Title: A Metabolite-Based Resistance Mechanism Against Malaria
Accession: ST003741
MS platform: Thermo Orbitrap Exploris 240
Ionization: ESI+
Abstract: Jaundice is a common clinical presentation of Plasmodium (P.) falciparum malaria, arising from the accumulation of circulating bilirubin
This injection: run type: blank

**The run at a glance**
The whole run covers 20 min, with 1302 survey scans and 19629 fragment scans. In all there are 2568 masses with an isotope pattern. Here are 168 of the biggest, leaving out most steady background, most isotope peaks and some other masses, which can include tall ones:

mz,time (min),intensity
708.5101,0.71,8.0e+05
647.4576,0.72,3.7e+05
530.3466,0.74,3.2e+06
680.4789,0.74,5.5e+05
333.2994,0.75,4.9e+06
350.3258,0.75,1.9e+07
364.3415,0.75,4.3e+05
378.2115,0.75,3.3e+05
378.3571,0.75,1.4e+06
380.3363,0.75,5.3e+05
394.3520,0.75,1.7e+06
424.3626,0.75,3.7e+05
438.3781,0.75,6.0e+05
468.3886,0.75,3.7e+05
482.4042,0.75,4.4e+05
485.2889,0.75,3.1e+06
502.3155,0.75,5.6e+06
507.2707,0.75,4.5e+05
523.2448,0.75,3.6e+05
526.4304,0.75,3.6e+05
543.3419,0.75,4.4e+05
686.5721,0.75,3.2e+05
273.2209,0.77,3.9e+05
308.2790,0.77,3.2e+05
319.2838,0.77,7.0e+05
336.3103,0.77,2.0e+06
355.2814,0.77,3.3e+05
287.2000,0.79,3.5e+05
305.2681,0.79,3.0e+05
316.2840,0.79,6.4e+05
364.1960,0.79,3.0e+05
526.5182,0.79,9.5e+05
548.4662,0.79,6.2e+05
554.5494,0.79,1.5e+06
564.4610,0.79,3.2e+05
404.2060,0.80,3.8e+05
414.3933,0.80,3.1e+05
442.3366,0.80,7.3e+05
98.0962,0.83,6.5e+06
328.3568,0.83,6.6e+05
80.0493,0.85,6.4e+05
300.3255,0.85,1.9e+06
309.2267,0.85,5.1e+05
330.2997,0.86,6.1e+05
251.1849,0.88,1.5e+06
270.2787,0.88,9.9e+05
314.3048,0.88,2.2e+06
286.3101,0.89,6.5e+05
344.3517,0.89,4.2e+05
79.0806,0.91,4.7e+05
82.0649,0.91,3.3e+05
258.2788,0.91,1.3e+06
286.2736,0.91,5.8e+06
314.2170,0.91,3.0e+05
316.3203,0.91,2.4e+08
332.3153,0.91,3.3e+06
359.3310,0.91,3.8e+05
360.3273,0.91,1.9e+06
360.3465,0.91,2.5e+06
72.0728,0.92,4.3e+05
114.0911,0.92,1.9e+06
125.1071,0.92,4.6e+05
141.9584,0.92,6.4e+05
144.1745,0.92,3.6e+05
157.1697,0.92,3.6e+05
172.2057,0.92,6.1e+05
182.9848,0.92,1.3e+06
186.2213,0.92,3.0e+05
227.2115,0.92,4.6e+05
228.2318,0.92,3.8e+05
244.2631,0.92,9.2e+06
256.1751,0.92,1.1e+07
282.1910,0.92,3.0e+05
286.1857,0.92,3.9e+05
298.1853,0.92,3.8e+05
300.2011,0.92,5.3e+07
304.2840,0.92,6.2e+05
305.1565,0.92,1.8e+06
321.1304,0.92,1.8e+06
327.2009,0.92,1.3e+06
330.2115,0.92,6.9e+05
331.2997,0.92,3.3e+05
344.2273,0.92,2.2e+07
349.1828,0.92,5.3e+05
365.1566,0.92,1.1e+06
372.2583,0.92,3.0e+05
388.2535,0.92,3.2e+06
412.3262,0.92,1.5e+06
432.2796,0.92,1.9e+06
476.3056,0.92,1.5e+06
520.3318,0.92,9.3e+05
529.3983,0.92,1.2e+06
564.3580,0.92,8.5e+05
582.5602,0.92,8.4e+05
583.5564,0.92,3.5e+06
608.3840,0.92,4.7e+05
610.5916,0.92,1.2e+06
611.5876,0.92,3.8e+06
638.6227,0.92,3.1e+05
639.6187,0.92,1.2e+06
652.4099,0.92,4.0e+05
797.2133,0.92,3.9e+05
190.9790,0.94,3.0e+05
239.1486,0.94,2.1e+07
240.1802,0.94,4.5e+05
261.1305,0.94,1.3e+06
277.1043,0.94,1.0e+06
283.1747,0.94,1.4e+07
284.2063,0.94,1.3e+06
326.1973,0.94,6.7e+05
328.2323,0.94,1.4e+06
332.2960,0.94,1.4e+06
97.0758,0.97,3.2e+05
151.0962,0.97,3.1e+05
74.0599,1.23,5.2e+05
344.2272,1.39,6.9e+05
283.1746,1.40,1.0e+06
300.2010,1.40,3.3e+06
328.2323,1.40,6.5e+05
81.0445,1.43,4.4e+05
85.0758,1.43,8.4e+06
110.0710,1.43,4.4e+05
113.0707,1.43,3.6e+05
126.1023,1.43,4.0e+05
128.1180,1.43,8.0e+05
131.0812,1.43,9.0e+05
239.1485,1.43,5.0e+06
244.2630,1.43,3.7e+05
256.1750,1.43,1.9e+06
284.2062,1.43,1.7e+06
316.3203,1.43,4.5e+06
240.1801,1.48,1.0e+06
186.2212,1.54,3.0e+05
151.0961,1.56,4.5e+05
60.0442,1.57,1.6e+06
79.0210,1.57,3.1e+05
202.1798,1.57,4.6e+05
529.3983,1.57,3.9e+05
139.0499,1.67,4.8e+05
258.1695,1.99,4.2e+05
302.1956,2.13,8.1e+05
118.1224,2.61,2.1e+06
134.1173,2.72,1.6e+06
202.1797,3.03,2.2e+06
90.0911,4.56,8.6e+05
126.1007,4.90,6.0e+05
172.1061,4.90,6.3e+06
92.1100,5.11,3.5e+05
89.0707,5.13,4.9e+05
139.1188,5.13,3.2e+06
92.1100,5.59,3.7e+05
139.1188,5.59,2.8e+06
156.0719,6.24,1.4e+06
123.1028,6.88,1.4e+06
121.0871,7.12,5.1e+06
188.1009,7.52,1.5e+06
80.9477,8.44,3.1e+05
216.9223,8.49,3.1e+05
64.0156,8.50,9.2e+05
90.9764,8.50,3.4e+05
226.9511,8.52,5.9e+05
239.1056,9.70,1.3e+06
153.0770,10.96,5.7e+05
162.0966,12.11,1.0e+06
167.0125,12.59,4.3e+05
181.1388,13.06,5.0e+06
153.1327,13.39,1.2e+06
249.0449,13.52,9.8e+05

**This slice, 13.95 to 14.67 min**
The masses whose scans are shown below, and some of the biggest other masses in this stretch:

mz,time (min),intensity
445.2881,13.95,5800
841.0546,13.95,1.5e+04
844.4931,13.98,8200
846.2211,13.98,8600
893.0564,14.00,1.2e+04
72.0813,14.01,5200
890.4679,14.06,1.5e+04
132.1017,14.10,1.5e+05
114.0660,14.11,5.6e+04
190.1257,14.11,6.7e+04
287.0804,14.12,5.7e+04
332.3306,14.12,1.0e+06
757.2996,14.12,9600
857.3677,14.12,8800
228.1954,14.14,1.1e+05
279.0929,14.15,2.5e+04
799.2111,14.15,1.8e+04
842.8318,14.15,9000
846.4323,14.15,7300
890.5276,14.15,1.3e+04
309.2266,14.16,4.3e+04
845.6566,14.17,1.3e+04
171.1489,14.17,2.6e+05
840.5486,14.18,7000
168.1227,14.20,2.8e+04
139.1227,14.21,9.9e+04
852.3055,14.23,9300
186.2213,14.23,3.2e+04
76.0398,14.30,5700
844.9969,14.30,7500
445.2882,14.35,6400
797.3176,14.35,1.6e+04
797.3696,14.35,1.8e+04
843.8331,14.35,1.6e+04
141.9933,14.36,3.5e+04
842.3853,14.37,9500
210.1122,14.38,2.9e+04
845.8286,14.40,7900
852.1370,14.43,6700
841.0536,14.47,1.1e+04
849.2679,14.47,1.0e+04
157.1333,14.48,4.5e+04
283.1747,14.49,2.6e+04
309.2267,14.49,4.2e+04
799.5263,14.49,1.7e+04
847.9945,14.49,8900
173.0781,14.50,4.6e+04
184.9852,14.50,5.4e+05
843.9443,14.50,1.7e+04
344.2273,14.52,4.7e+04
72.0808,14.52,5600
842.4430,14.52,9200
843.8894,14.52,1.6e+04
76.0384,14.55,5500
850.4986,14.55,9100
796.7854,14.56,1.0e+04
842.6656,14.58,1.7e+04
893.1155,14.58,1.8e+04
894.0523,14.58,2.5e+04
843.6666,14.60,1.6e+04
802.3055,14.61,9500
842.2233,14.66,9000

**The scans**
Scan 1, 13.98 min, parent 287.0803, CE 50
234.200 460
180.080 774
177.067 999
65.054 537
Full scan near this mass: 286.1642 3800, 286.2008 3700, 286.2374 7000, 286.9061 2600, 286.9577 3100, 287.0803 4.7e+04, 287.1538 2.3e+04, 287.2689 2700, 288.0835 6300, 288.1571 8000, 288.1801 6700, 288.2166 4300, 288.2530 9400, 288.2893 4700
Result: Best ion formula, uncertain: C9H21O6P2+. This scan alone may not settle the call. Much of the strong signal is not assigned to this ion.

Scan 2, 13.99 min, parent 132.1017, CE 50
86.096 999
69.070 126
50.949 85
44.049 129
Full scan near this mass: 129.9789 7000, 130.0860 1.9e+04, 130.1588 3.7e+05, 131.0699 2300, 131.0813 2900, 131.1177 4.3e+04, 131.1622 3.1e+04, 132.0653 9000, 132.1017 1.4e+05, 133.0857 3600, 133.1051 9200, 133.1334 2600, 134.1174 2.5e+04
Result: [M+H]+ of C6H13NO2; probably Leucine, CC(C)CC(N)C(=O)O or a near isomer. Estimated probability 0.82. Class: Carboxylic acids and derivatives.
Peaks: 44.049 C2H6N+; 69.070 C5H9+; 86.096 C5H12N+

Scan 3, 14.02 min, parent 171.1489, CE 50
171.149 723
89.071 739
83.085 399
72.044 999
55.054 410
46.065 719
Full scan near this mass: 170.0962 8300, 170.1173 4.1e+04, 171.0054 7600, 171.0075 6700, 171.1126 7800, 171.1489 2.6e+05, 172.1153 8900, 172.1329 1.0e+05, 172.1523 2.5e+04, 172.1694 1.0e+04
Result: [M+H]+ of C9H18N2O: 3-Cyclohexyl-1,1-dimethylurea, CN(C)C(=O)NC1CCCCC1. Estimated probability 0.92. Class: Organic carbonic acids and derivatives.
Peaks: 46.065 C2H8N+; 55.054 C4H7+; 72.044 C3H6NO+; 83.085 C6H11+; 89.071 C3H9N2O+; 171.149 C9H19N2O+ (precursor)
Chance of each structure for C9H18N2O [M+H]+: 3-Cyclohexyl-1,1-dimethylurea, CN(C)C(=O)NC1CCCCC1 92%; none of these 8%

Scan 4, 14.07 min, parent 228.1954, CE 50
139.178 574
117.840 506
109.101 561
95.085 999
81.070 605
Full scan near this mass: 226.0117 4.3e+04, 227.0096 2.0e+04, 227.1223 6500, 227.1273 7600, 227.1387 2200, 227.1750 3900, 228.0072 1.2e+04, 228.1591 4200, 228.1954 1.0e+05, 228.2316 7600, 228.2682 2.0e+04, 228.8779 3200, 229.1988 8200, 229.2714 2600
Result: The ion is C13H26NO2+. Estimated probability 0.98.
Peaks: 81.070 C6H9+; 95.085 C7H11+; 109.101 C8H13+

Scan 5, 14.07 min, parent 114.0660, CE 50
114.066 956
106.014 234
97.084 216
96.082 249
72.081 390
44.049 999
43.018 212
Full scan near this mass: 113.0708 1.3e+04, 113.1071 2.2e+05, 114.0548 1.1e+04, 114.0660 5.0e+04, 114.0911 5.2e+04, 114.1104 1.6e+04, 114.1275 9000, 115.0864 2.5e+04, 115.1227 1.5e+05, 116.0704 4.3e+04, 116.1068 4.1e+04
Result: No confident match or formula. The spectrum may be mixed.

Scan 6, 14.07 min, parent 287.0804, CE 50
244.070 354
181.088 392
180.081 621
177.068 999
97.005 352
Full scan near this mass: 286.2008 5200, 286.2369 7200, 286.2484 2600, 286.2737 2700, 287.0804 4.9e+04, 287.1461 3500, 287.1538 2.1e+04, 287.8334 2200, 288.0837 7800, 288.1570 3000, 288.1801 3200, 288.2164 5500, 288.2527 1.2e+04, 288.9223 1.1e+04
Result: Best ion formula, uncertain: C9H21O6P2+. This scan alone may not settle the call. Much of the strong signal is not assigned to this ion.

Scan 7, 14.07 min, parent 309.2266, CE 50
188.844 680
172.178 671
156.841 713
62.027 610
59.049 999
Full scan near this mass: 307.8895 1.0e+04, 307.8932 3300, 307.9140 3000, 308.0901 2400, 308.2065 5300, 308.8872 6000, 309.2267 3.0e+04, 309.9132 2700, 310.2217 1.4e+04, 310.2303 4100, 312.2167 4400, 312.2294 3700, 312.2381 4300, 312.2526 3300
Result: The ion is C15H33O6+. This scan alone may not settle the call. Much of the strong signal is not assigned to this ion.

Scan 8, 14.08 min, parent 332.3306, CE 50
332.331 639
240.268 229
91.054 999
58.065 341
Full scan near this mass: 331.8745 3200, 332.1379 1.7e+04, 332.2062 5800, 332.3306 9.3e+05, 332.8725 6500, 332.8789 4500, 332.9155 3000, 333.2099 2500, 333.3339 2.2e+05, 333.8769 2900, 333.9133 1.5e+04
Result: The ion is C23H42N+. Estimated probability 1.00. Class: Benzene and substituted derivatives.
Peaks: 58.065 C3H8N+; 91.054 C7H7+; 240.268 C16H34N+; 332.331 C23H42N+ (precursor)

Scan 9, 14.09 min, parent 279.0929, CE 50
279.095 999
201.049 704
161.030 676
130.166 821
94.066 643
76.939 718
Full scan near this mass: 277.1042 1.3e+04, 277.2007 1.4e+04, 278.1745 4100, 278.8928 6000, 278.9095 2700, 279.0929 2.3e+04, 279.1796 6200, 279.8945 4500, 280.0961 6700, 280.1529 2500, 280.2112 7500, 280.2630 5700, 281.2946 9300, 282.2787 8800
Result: Best ion formula, uncertain: C18H16OP+. Much of the strong signal is not assigned to this ion.

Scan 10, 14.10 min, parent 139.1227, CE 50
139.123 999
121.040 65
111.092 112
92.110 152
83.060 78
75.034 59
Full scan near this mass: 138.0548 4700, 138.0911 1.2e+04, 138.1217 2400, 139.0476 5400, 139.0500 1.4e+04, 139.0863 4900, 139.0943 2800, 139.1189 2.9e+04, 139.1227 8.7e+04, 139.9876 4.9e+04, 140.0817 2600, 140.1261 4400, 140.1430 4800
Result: Best ion formula, uncertain: C8H15N2+.

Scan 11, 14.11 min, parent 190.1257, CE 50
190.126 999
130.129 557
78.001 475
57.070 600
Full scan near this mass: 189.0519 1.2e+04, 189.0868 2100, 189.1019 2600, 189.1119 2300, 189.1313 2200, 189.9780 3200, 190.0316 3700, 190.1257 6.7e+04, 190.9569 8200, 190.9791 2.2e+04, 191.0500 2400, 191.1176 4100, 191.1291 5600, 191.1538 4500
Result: The ion is C9H20NOS+. Estimated probability 0.93.
Peaks: 57.070 C4H9+; 78.001 CH4NOS+; 190.126 C9H20NOS+ (precursor)

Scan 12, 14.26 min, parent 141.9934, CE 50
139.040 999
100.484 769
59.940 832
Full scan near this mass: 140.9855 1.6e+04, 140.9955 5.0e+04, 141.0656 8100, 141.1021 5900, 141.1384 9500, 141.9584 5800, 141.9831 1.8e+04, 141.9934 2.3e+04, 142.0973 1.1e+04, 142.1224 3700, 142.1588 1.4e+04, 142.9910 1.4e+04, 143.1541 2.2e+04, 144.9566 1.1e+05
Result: Reads as inorganic or metal-containing ion. This scan alone may not settle the call. Estimated probability 0.78. The spectrum may be mixed.

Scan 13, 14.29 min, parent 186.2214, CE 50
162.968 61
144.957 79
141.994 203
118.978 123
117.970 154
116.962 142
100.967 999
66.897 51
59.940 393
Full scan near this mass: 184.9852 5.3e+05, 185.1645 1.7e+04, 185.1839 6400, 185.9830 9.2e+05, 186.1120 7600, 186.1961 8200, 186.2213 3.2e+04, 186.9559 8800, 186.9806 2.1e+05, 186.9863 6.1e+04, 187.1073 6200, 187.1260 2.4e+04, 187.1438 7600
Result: Best ion formula, uncertain: C12H28N+. The call may need more than this one scan. Much of the strong signal is not assigned to this ion. The spectrum may be mixed.

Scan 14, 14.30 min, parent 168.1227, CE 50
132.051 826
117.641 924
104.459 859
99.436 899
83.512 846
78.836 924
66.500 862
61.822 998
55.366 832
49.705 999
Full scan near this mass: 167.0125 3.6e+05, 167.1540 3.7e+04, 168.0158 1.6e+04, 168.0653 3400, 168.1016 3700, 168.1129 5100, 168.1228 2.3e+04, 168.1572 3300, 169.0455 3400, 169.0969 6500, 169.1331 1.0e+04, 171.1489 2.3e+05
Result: The ion is C6H18NO4+. Another ion of the same compound would help confirm this. Much of the strong signal is not assigned to this ion. The spectrum may be mixed.

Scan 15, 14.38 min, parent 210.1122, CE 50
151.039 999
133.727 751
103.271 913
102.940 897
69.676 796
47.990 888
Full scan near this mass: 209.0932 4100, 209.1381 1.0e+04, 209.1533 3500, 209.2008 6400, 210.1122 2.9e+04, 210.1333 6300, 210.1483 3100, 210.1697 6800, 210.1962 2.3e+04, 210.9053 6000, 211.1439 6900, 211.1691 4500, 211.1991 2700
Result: Best ion formula, uncertain: C11H16NO3+. This scan alone may not settle the call. Much of the strong signal is not assigned to this ion. The spectrum may be mixed.

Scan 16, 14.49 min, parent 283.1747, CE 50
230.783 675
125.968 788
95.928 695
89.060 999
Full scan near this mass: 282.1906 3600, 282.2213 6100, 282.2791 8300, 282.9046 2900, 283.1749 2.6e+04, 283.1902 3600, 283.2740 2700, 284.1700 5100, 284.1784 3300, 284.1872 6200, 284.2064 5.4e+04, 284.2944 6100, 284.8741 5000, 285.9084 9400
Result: Best ion formula, uncertain: C12H27O7+. Much of the strong signal is not assigned to this ion.

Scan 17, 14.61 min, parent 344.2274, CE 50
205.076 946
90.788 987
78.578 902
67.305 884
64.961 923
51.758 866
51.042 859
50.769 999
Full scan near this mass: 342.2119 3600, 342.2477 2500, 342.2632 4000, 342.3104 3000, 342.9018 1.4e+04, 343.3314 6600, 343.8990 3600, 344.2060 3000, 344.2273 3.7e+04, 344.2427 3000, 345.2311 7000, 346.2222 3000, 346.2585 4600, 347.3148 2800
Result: Best ion formula, uncertain: C14H34NO8+. This scan alone may not settle the call. Much of the strong signal is not assigned to this ion.

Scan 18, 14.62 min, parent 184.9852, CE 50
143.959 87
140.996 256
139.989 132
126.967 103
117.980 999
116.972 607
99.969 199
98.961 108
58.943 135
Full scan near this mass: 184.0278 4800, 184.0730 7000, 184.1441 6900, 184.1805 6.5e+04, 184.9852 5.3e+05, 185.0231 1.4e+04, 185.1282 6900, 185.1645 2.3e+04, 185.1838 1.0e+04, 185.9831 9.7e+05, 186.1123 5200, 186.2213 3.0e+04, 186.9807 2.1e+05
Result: Reads as inorganic or metal-containing ion. Estimated probability 0.80.

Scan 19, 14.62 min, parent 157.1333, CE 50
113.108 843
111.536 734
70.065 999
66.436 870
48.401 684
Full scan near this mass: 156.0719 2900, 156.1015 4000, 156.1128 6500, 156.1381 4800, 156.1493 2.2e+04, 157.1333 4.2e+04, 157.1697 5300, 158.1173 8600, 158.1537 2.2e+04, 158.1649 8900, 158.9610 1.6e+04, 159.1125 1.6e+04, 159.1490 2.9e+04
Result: Likely formula C8H16N2O ([M+H]+, ion C8H17N2O+). Much of the strong signal is not assigned to this ion.

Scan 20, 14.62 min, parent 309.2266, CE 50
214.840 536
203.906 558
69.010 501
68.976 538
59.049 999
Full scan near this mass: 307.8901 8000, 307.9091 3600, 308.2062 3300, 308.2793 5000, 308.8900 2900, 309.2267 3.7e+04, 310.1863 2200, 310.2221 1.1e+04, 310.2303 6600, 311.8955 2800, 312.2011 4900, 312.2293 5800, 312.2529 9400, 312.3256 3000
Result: Best ion formula, uncertain: C15H33O6+. This scan alone may not settle the call. Much of the strong signal is not assigned to this ion.

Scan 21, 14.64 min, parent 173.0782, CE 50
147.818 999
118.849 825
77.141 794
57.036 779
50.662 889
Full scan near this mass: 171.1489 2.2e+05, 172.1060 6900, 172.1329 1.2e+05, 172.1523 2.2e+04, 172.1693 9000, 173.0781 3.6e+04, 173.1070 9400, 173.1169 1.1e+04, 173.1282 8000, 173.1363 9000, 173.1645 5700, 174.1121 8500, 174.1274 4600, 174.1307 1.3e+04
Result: The ion is C6H14NaO4+. Another ion of the same compound would help confirm this. Much of the strong signal is not assigned to this ion. The spectrum may be mixed.

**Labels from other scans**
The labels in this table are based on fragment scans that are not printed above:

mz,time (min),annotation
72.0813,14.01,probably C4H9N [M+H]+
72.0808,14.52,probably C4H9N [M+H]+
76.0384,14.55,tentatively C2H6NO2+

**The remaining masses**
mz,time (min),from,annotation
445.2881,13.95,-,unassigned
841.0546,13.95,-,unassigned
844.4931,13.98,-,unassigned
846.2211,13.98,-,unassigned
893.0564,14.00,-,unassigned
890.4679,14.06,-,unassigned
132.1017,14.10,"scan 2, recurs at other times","likely Leucine or an isomer, C6H13NO2 [M+H]+ (perhaps background, or a peak's tail)"
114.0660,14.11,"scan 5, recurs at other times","unassigned (perhaps background, or a peak's tail)"
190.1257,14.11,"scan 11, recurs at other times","C9H20NOS+ (perhaps background, or a peak's tail)"
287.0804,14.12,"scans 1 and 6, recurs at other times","tentatively C9H21O6P2+ (the spectrum may be mixed) (perhaps background, or a peak's tail)"
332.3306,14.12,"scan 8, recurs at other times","C23H42N+ (perhaps background, or a peak's tail)"
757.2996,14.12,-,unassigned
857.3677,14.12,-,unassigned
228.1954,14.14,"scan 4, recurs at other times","C13H26NO2+ (perhaps background, or a peak's tail)"
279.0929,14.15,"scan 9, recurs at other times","tentatively C18H16OP+ (the spectrum may be mixed) (perhaps background, or a peak's tail)"
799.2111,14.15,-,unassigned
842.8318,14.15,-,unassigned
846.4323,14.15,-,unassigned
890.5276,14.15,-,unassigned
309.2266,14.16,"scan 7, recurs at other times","probably C15H33O6+ (the spectrum may be mixed) (perhaps background, or a peak's tail)"
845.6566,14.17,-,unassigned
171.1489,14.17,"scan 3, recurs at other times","3-Cyclohexyl-1,1-dimethylurea, C9H18N2O [M+H]+ (perhaps background, or a peak's tail)"
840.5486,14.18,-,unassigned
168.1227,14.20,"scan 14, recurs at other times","probably C6H18NO4+ (the spectrum may be mixed) (perhaps background, or a peak's tail)"
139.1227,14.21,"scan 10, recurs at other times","tentatively C8H15N2+ (perhaps background, or a peak's tail)"
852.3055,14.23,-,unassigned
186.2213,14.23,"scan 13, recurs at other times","tentatively C12H28N+ (the spectrum may be mixed) (perhaps background, or a peak's tail)"
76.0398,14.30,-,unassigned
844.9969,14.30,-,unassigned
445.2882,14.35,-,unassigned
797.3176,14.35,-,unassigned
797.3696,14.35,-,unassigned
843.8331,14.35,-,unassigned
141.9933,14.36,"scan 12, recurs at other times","probably an inorganic or metal-containing ion (perhaps background, or a peak's tail)"
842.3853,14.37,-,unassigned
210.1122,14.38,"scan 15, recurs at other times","tentatively C11H16NO3+ (the spectrum may be mixed) (perhaps background, or a peak's tail)"
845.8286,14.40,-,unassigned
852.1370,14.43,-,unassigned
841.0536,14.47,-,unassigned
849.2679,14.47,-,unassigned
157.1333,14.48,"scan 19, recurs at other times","probably C8H16N2O [M+H]+ (the spectrum may be mixed) (perhaps background, or a peak's tail)"
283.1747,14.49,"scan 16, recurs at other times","tentatively C12H27O7+ (the spectrum may be mixed) (perhaps background, or a peak's tail)"
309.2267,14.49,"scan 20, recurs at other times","tentatively C15H33O6+ (the spectrum may be mixed) (perhaps background, or a peak's tail)"
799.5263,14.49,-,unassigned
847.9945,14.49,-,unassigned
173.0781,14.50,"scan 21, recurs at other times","probably C6H14NaO4+ (the spectrum may be mixed) (perhaps background, or a peak's tail)"
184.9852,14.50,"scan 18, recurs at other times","probably an inorganic or metal-containing ion (perhaps background, or a peak's tail)"
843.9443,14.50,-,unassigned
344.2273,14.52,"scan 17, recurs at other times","tentatively C14H34NO8+ (the spectrum may be mixed) (perhaps background, or a peak's tail)"
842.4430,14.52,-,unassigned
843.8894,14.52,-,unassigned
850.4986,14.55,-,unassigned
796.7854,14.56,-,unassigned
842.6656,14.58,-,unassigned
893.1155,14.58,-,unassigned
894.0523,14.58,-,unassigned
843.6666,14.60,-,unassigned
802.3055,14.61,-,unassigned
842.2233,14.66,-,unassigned